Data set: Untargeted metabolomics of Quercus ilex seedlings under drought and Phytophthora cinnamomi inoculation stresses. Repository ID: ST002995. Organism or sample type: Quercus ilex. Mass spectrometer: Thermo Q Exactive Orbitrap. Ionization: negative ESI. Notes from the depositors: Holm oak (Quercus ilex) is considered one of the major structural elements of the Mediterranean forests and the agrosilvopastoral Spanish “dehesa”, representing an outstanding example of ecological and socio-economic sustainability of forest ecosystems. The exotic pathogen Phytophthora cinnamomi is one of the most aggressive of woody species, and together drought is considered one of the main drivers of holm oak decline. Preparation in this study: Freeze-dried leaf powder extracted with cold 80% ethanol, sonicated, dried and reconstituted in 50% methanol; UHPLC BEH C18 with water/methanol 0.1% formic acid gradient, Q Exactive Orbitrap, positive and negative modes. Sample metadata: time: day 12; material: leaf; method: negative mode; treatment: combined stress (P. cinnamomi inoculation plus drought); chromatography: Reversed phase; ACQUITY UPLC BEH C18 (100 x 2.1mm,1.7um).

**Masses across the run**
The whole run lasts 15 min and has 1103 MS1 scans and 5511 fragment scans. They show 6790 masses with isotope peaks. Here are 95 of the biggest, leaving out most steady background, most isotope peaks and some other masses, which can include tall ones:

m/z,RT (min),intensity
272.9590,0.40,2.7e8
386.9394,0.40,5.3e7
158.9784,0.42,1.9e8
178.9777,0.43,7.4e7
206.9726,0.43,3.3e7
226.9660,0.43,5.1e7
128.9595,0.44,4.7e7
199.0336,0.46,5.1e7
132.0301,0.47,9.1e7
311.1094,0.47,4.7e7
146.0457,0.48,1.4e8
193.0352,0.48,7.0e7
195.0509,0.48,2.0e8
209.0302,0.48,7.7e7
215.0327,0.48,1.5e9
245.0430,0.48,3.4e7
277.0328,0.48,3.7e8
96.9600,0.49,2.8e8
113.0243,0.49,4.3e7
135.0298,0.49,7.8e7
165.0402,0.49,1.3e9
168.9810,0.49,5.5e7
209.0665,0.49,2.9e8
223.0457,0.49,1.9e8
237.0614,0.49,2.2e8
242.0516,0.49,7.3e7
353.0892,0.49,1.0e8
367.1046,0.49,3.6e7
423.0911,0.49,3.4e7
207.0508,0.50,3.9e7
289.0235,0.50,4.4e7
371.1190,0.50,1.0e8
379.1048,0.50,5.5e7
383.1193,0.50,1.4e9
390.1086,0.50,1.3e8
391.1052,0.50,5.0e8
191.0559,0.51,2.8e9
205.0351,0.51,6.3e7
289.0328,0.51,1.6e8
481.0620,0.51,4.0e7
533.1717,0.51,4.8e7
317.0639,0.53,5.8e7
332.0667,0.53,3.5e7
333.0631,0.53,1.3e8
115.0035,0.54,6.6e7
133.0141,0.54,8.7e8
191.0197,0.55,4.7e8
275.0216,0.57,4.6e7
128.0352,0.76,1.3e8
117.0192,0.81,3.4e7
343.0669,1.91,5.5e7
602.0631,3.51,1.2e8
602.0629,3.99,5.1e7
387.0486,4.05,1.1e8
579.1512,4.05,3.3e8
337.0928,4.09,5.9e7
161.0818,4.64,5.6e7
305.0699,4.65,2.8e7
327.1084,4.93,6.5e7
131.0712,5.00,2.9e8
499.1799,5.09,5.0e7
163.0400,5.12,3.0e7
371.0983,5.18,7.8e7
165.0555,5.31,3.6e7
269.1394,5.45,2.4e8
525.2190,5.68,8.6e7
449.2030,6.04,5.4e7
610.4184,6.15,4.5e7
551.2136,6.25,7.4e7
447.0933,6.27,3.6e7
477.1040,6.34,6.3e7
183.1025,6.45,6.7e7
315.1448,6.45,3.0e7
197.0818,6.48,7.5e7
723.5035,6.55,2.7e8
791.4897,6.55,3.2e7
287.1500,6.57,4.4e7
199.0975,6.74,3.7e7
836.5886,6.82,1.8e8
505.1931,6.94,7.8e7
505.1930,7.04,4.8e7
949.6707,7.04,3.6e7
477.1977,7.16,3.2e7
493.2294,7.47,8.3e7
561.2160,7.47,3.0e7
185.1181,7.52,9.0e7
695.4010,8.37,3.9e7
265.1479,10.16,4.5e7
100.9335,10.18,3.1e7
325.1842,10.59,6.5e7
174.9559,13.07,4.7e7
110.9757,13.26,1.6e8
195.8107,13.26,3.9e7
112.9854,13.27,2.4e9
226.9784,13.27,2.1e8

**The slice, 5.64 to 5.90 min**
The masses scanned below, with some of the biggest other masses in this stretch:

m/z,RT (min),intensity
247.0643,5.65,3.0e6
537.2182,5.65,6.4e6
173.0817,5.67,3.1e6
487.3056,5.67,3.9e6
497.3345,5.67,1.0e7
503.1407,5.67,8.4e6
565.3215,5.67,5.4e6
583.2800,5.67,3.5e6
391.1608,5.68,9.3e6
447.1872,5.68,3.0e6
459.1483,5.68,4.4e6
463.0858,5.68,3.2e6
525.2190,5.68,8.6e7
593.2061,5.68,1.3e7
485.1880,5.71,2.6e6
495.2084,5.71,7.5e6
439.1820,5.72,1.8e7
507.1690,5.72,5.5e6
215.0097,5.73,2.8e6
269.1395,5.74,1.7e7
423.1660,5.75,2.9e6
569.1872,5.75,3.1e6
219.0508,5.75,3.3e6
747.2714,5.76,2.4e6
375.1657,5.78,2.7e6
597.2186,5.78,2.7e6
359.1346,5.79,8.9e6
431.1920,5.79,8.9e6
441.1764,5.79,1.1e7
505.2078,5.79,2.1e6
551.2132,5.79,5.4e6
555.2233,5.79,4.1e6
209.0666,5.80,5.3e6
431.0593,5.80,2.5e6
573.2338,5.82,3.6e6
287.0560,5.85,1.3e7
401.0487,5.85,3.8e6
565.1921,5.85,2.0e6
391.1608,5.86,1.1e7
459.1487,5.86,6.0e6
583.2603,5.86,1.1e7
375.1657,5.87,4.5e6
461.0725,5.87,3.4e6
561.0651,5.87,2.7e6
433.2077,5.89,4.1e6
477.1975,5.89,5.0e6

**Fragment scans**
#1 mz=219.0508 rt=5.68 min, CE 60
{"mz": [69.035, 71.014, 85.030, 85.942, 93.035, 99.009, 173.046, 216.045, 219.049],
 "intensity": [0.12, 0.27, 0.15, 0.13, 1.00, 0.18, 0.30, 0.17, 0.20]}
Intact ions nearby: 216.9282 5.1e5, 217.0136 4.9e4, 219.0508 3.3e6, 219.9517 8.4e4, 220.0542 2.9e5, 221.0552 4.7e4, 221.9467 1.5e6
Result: Composition C8H11O7-; not identified further. Confidence 1.00.
Annotated peaks:
- 219.049 precursor
- 173.046 C7H9O5- loss of CH2O2
- 99.009 C4H3O3-
- 93.035 C6H5O-
- 85.030 C4H5O2-
- 71.014 C3H3O2-
- 69.035 C4H5O-

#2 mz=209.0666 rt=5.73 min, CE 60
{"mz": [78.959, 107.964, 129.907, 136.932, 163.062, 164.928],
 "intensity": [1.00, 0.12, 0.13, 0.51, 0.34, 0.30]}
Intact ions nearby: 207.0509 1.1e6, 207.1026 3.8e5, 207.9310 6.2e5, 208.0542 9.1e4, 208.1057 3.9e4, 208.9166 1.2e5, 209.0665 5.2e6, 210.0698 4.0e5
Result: Tentative composition C7H13O7-. Some main peaks are unassigned, so the spectrum may be mixed.

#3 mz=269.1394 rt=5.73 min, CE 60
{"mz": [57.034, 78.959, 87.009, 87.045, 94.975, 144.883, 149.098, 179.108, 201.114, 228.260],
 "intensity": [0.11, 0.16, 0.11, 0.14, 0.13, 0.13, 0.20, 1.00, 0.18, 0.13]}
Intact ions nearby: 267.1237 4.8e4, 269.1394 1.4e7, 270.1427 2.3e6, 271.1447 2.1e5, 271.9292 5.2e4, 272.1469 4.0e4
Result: Tentative composition C14H21O5-. Confidence 0.85.
Annotated peaks:
- 201.114 C10H17O4- loss of C4H4O
- 179.108 C11H15O2- loss of C3H6O3
- 149.098 C10H13O-
- 87.045 C4H7O2-
- 87.009 C3H3O3-
- 57.034 C3H5O-

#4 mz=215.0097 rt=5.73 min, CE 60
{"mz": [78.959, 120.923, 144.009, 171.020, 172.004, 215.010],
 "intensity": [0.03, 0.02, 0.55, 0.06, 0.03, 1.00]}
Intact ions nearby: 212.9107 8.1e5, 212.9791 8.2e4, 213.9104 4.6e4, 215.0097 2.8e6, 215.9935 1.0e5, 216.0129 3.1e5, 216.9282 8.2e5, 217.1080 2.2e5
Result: C10H3N2O4-; most likely C10H4N2O4 as [M-H]-. No structure assigned. Confidence 0.99.
Structure candidates for C10H4N2O4 [M-H]-, most likely first:
- pyrrolo[3,4-f]isoindole-1,3,5,7-tetrone, O=c1[nH]c(=O)c2cc3c(=O)[nH]c(=O)c3cc12, p=0.49
- pyrrolo[3,4-e]isoindole-1,3,6,8-tetrone, O=c1[nH]c(=O)c2c1ccc1c(=O)[nH]c(=O)c12, p=0.11
- 3,5-diiminofuro[3,4-f][2]benzofuran-1,7-dione, N=c1oc(=O)c2cc3c(=O)oc(=N)c3cc12, p=0.04
- none of these, p=0.36

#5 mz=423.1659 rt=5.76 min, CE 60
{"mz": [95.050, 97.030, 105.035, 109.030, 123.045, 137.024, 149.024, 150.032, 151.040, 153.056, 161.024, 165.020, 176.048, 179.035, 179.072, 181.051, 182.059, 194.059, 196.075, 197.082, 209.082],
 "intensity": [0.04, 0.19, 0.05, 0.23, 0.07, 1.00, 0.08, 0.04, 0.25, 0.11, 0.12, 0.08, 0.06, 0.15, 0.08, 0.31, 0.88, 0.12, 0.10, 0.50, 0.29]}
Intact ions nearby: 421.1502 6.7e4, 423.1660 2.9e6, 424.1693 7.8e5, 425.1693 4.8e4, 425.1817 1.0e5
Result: Composition C21H27O9-; not identified further. Confidence 0.99.
Annotated peaks:
- 209.082 C11H13O4-
- 197.082 C10H13O4-
- 196.075 C10H12O4-•
- 194.059 C10H10O4-•
- 182.059 C9H10O4-•
- 181.051 C9H9O4-
- 179.072 C10H11O3-
- 179.035 C9H7O4-
- 165.020 C8H5O4-
- 161.024 C9H5O3-
- 153.056 C8H9O3-
- 151.040 C8H7O3-
- 149.024 C8H5O3-
- 137.024 C7H5O3-
- 123.045 C7H7O2-
- 109.030 C6H5O2-
- 105.035 C7H5O-
- 97.030 C5H5O2-
- 95.050 C6H7O-

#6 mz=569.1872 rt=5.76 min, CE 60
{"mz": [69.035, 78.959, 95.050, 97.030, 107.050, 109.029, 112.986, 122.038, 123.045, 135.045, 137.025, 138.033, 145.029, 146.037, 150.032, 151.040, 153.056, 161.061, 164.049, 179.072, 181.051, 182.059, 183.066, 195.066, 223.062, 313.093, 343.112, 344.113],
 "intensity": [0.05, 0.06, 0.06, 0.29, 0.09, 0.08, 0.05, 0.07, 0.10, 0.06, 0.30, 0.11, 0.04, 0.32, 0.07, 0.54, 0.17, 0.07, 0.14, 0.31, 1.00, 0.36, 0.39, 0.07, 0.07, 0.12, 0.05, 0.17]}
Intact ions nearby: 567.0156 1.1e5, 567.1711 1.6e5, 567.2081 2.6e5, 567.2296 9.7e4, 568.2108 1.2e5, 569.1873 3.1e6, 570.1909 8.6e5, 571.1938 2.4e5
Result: Composition C26H33O14-; not identified further. Confidence 1.00.
Annotated peaks:
- 313.093 C14H17O8-
- 223.062 C11H11O5-
- 195.066 C10H11O4-
- 183.066 C9H11O4-
- 182.059 C9H10O4-•
- 181.051 C9H9O4-
- 179.072 C10H11O3-
- 164.049 C9H8O3-•
- 161.061 C10H9O2-
- 153.056 C8H9O3-
- 151.040 C8H7O3-
- 146.037 C9H6O2-•
- 145.029 C9H5O2-
- 138.033 C7H6O3-•
- 137.025 C7H5O3-
- 135.045 C8H7O2-
- 123.045 C7H7O2-
- 109.029 C6H5O2-
- 107.050 C7H7O-
- 97.030 C5H5O2-
- 95.050 C6H7O-
- 69.035 C4H5O-

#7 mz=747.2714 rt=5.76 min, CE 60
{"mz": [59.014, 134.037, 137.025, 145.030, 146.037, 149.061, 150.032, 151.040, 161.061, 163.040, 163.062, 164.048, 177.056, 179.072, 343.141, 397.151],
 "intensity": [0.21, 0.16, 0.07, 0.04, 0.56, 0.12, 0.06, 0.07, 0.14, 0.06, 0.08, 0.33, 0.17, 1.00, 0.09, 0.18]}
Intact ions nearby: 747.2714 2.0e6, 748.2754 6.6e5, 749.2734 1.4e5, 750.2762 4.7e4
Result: Tentative composition C33H47O19-. Confidence 0.59.
Annotated peaks:
- 397.151 C19H25O9-
- 343.141 C16H23O8-
- 179.072 C10H11O3-
- 177.056 C10H9O3-
- 164.048 C9H8O3-•
- 163.062 C6H11O5-
- 163.040 C9H7O3-
- 161.061 C10H9O2-
- 151.040 C8H7O3-
- 149.061 C9H9O2-
- 146.037 C9H6O2-•
- 145.030 C9H5O2-
- 137.025 C7H5O3-
- 134.037 C8H6O2-•
- 59.014 C2H3O2-

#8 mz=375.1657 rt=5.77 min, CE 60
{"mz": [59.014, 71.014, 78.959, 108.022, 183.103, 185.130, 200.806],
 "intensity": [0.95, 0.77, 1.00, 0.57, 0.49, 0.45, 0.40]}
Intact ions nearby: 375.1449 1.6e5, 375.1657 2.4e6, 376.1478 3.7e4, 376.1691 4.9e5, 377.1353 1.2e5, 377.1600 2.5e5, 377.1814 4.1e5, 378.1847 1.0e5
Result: Composition C17H27O9-; not identified further. Confidence 0.90.
Annotated peaks:
- 183.103 C10H15O3-
- 108.022 C6H4O2-•
- 71.014 C3H3O2-
- 59.014 C2H3O2-

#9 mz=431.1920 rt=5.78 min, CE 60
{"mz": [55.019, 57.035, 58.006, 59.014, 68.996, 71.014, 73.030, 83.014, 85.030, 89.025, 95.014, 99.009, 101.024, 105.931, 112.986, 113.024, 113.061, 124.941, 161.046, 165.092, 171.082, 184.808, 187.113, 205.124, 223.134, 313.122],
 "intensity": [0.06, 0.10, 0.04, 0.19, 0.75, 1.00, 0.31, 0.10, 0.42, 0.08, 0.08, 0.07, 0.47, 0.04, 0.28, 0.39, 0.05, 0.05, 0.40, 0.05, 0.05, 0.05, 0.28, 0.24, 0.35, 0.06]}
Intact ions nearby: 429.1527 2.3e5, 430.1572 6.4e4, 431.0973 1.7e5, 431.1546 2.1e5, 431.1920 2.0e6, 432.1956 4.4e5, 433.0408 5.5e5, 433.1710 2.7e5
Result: C20H31O10-; most likely C19H30O8 as [M+HCOO]-. No structure assigned. Confidence 0.99.
Annotated peaks:
- 223.134 C13H19O3-
- 205.124 C13H17O2-
- 187.113 C13H15O-
- 171.082 C12H11O-
- 165.092 C10H13O2-
- 161.046 C6H9O5-
- 113.061 C6H9O2-
- 113.024 C5H5O3-
- 101.024 C4H5O3-
- 99.009 C4H3O3-
- 95.014 C5H3O2-
- 89.025 C3H5O3-
- 85.030 C4H5O2-
- 83.014 C4H3O2-
- 73.030 C3H5O2-
- 71.014 C3H3O2-
- 59.014 C2H3O2-
- 57.035 C3H5O-
- 55.019 C3H3O-

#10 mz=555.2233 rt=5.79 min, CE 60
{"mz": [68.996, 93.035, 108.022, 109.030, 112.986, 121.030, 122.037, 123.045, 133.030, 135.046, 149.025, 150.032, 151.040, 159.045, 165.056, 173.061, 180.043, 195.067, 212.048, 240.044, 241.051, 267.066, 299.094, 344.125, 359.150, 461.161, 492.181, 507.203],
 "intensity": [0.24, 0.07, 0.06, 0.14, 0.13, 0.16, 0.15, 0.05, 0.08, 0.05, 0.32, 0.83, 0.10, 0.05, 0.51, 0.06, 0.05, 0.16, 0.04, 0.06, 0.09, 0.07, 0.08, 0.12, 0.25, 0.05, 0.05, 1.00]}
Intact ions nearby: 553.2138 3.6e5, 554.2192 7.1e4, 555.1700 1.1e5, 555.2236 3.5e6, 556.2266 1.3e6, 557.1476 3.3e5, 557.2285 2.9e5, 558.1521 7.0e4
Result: Composition C30H35O10-; not identified further. Confidence 0.99.
Annotated peaks:
- 507.203 C29H31O8- loss of CH4O2
- 461.161 C27H25O7-
- 359.150 C20H23O6-
- 267.066 C16H11O4-
- 241.051 C14H9O4-
- 195.067 C10H11O4-
- 173.061 C11H9O2-
- 165.056 C9H9O3-
- 159.045 C10H7O2-
- 151.040 C8H7O3-
- 150.032 C8H6O3-•
- 149.025 C8H5O3-
- 135.046 C8H7O2-
- 133.030 C8H5O2-
- 123.045 C7H7O2-
- 122.037 C7H6O2-•
- 121.030 C7H5O2-
- 109.030 C6H5O2-
- 93.035 C6H5O-

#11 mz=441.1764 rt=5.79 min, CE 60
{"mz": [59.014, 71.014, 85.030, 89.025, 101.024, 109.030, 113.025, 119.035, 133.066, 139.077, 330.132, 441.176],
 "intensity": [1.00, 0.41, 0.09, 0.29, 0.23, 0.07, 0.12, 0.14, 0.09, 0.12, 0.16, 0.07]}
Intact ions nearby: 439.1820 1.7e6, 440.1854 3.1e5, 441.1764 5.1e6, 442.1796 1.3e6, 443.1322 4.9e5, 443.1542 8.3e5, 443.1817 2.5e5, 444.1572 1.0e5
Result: C21H29O10-; most likely C21H30O10 as [M-H]-. No structure assigned. Confidence 0.99. Class: Prenol lipids.
Annotated peaks:
- 441.176 precursor
- 330.132 C15H22O8-•
- 139.077 C8H11O2-
- 133.066 C9H9O-
- 119.035 C4H7O4-
- 113.025 C5H5O3-
- 109.030 C6H5O2-
- 101.024 C4H5O3-
- 89.025 C3H5O3-
- 85.030 C4H5O2-
- 71.014 C3H3O2-
- 59.014 C2H3O2-
Structure candidates for C21H30O10 [M-H]-, most likely first:
- CC(C=CC1(O)C(C)=CC(=O)CC1(C)COC1OC(CO)C(O)C(O)C1O)=CC(=O)O, p=0.47
- CC(C=CC1(O)C(COC2OC(CO)C(O)C(O)C2O)=CC(=O)CC1(C)C)=CC(=O)O, p=0.11
- none of these, p=0.42

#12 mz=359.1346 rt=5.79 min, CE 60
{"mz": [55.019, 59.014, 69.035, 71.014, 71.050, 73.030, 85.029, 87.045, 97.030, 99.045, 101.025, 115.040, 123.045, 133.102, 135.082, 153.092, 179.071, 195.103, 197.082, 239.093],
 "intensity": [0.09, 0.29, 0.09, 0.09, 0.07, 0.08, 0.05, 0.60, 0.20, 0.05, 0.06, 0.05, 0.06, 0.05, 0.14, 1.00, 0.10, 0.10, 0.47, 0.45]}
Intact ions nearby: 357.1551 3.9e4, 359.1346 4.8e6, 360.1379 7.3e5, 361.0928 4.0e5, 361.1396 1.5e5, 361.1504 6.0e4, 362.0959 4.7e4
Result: C16H23O9-; most likely C16H24O9 as [M-H]-. No structure assigned. Confidence 0.98.
Annotated peaks:
- 239.093 C12H15O5-
- 197.082 C10H13O4-
- 195.103 C11H15O3-
- 179.071 C10H11O3-
- 153.092 C9H13O2-
- 135.082 C9H11O-
- 133.102 C10H13-
- 123.045 C7H7O2-
- 115.040 C5H7O3-
- 101.025 C4H5O3-
- 99.045 C5H7O2-
- 97.030 C5H5O2-
- 87.045 C4H7O2-
- 85.029 C4H5O2-
- 73.030 C3H5O2-
- 71.050 C4H7O-
- 71.014 C3H3O2-
- 69.035 C4H5O-
- 59.014 C2H3O2-
- 55.019 C3H3O-

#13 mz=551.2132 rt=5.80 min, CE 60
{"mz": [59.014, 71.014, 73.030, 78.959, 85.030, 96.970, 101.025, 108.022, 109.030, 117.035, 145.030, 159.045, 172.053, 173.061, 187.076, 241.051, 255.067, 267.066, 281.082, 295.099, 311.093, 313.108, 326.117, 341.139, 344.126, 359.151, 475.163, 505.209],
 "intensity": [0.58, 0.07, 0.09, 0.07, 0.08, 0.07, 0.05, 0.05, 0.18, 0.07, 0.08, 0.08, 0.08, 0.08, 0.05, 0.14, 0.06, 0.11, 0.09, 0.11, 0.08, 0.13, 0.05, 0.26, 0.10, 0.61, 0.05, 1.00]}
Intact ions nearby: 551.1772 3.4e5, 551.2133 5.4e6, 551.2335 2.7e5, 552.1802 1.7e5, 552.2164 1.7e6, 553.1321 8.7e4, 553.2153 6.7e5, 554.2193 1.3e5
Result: Composition C27H35O12-; not identified further. Confidence 1.00.
Annotated peaks:
- 505.209 C26H33O10- loss of CH2O2
- 359.151 C20H23O6-
- 341.139 C20H21O5-
- 313.108 C18H17O5-
- 311.093 C18H15O5-
- 295.099 C18H15O4-
- 281.082 C17H13O4-
- 267.066 C16H11O4-
- 255.067 C15H11O4-
- 241.051 C14H9O4-
- 187.076 C12H11O2-
- 173.061 C11H9O2-
- 159.045 C10H7O2-
- 145.030 C9H5O2-
- 117.035 C8H5O-
- 109.030 C6H5O2-
- 101.025 C4H5O3-
- 85.030 C4H5O2-
- 73.030 C3H5O2-
- 71.014 C3H3O2-
- 59.014 C2H3O2-

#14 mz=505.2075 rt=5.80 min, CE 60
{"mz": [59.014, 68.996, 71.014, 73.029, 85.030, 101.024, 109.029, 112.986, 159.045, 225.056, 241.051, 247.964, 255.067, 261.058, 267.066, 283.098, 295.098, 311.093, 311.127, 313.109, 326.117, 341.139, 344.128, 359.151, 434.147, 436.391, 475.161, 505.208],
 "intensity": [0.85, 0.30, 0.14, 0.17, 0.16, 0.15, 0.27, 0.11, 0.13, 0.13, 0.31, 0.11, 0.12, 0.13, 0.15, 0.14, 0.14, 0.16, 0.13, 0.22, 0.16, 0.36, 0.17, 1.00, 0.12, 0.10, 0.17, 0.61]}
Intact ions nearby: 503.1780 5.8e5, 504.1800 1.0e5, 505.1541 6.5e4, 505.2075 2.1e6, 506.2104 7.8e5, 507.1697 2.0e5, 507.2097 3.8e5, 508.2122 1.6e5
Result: Elutes with scan 13, whose fragments include this mass, so it may be a piece formed before the scan. Going by this scan only: [M-H]- of C26H34O10; a weak lead is Aviculin, COc1cc(C2c3cc(O)c(OC)cc3CC(CO)C2COC2OC(C)C(O)C(O)C2O)ccc1O or something close to it. Confidence 0.52.
Annotated peaks:
- 505.208 precursor
- 475.161 C24H27O10- loss of C2H6
- 359.151 C20H23O6-
- 341.139 C20H21O5-
- 326.117 C19H18O5-•
- 313.109 C18H17O5-
- 311.093 C18H15O5-
- 295.098 C18H15O4-
- 283.098 C17H15O4-
- 267.066 C16H11O4-
- 255.067 C15H11O4-
- 241.051 C14H9O4-
- 225.056 C14H9O3-
- 159.045 C10H7O2-
- 109.029 C6H5O2-
- 101.024 C4H5O3-
- 85.030 C4H5O2-
- 73.029 C3H5O2-
- 71.014 C3H3O2-
- 59.014 C2H3O2-
Structure candidates for C26H34O10 [M-H]-, most likely first:
- Aviculin, COc1cc(C2c3cc(O)c(OC)cc3CC(CO)C2COC2OC(C)C(O)C(O)C2O)ccc1O, p=0.18
- COc1cc(C2c3cc(O)c(OC)cc3CC(COC3OC(C)C(O)C(O)C3O)C2CO)ccc1O (in silico), p=0.06
- none of these, p=0.76

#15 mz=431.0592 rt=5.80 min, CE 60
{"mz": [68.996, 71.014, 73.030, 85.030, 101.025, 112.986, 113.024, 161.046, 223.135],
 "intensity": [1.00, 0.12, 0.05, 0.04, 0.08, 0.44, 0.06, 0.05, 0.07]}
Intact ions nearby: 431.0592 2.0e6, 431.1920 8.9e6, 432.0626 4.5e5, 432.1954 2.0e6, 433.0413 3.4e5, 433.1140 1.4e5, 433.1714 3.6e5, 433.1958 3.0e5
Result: C18H14F3O9-; most likely C16H14O7 as [M+CF3COO]-. No structure assigned. Another ion of the same compound would help confirm this. Confidence 0.93.
Annotated peaks:
- 161.046 C6H9O5-
- 113.024 C5H5O3-
- 112.986 C2F3O2-
- 101.025 C4H5O3-
- 85.030 C4H5O2-
- 73.030 C3H5O2-
- 71.014 C3H3O2-
- 68.996 CF3-

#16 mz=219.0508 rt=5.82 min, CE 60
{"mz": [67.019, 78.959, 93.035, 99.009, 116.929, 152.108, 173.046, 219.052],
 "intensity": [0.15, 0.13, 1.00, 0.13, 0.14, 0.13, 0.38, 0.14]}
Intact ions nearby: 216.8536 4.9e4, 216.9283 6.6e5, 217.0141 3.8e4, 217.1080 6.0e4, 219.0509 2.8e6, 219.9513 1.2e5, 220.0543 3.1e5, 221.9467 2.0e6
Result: Composition C8H11O7-; not identified further. Confidence 0.99. Class: Organooxygen compounds.
Annotated peaks:
- 219.052 precursor
- 173.046 C7H9O5- loss of CH2O2
- 99.009 C4H3O3-
- 93.035 C6H5O-
- 67.019 C4H3O-

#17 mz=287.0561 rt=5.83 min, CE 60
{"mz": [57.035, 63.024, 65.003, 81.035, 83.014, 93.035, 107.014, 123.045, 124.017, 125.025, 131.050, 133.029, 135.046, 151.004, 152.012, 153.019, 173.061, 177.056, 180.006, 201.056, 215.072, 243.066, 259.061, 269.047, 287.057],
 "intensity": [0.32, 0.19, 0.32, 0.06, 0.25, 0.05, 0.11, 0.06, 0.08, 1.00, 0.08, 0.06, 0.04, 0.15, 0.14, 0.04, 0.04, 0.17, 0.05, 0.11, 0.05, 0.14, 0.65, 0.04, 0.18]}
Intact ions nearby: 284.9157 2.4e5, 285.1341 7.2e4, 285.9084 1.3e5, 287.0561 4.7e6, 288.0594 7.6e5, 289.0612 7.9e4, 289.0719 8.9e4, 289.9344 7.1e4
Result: C15H12O6, seen as [M-H]-. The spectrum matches Dihydrokaempferol, O=C1c2c(O)cc(O)cc2OC(c2ccc(O)cc2)C1O (MSI level 2). Class: Flavonoids.
Annotated peaks:
- 287.057 precursor
- 259.061 C14H11O5- loss of CO
- 243.066 C14H11O4- loss of CO2
- 215.072 C13H11O3- loss of C2O3
- 201.056 C12H9O3- loss of C3H2O3
- 173.061 C11H9O2-
- 153.019 C7H5O4-
- 152.012 C7H4O4-•
- 135.046 C8H7O2-
- 133.029 C8H5O2-
- 131.050 C9H7O-
- 125.025 C6H5O3-
- 123.045 C7H7O2-
- 93.035 C6H5O- from *c1ccc(O)cc1
- 83.014 C4H3O2-
- 81.035 C5H5O-
- 65.003 C4HO-
- 63.024 C5H3-
- 57.035 C3H5O-

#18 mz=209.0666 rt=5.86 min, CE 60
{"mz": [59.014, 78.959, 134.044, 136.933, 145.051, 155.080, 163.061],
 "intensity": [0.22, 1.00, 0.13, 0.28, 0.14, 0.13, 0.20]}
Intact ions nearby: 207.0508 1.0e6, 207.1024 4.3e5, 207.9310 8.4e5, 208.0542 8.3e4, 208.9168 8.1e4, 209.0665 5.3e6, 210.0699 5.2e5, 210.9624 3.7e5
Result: Composition C7H13O7-; not identified further. Some main peaks are unassigned, so the spectrum may be mixed.

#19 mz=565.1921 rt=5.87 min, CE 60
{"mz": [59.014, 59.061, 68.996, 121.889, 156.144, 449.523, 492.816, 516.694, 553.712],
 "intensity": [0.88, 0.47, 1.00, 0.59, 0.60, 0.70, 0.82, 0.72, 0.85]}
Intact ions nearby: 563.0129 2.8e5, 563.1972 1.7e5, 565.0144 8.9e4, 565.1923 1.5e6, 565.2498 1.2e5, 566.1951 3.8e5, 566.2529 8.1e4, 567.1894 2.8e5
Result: Tentative composition C27H33O13-. A better scan would help confirm this. Some main peaks are unassigned, so the spectrum may be mixed.

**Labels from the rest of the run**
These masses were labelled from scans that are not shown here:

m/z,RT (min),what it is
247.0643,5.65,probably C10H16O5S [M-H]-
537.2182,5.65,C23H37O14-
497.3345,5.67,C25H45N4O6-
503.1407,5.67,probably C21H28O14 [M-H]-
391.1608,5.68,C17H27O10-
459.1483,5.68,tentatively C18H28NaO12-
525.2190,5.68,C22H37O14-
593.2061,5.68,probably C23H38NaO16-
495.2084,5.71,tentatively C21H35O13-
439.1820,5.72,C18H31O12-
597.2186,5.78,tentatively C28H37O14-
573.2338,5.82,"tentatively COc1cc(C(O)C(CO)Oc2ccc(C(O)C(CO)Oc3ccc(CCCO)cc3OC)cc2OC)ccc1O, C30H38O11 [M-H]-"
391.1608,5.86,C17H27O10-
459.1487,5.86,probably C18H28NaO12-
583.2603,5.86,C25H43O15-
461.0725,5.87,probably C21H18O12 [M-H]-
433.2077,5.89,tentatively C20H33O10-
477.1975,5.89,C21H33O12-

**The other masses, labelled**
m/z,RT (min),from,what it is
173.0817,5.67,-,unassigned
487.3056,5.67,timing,probably [M+Cl]- of the molecule that gives 497.3345 (C24H44N4O4)
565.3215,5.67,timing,probably [M+HCOO+HCOONa]- of the molecule that gives 497.3345 (C24H44N4O4)
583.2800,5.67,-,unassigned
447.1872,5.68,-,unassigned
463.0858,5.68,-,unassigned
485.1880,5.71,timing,probably [M+HCOO]- of the molecule that gives 439.1820 (C18H32O12)
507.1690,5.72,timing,probably [M-H+HCOONa]- of the molecule that gives 439.1820 (C18H32O12)
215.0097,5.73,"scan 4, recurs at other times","probably C10H4N2O4 [M-H]- (perhaps background, or a peak's tail)"
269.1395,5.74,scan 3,tentatively C14H21O5-
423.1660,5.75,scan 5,C21H27O9-
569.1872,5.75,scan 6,C26H33O14-
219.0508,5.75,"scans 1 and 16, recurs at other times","C8H11O7- (perhaps background, or a peak's tail)"
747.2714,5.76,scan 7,tentatively C33H47O19-
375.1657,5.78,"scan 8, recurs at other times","C17H27O9- (perhaps background, or a peak's tail)"
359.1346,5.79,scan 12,probably C16H24O9 [M-H]-
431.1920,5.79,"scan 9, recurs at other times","probably C19H30O8 [M+HCOO]- (perhaps background, or a peak's tail)"
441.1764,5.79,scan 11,probably C21H30O10 [M-H]-
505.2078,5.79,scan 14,"tentatively Aviculin or an isomer, C26H34O10 [M-H]-"
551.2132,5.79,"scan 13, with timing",probably [M+HCOO]- of the molecule that gives 505.2078 (tentatively Aviculin or an isomer)
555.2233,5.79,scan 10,C30H35O10-
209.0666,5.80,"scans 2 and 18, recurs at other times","tentatively C7H13O7- (the spectrum may be mixed) (perhaps background, or a peak's tail)"
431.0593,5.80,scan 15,probably C16H14O7 [M+CF3COO]-
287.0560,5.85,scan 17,"putatively Dihydrokaempferol, C15H12O6 [M-H]-"
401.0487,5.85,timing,probably [M+CF3COO]- of the molecule that gives 287.0560 (putatively Dihydrokaempferol)
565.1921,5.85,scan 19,tentatively C27H33O13- (the spectrum may be mixed)
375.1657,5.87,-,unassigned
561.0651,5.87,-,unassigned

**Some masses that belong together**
- At 5.67 min, 3 masses probably come from one molecule, C24H44N4O4: 497.3345 [M+HCOO]-, 487.3056 [M+Cl]- and 565.3215 [M+HCOO+HCOONa]-.
- At 5.72 min, 3 masses probably come from one molecule, C18H32O12: 439.1820 [M-H]-, 485.1880 [M+HCOO]- and 507.1690 [M-H+HCOONa]-.
- At 5.79 min, 2 masses probably come from one molecule, tentatively Aviculin or an isomer (C26H34O10): 505.2078 [M-H]- and 551.2132 [M+HCOO]-.
- At 5.85 min, 2 masses probably come from one molecule, putatively Dihydrokaempferol (C15H12O6): 287.0560 [M-H]- and 401.0487 [M+CF3COO]-.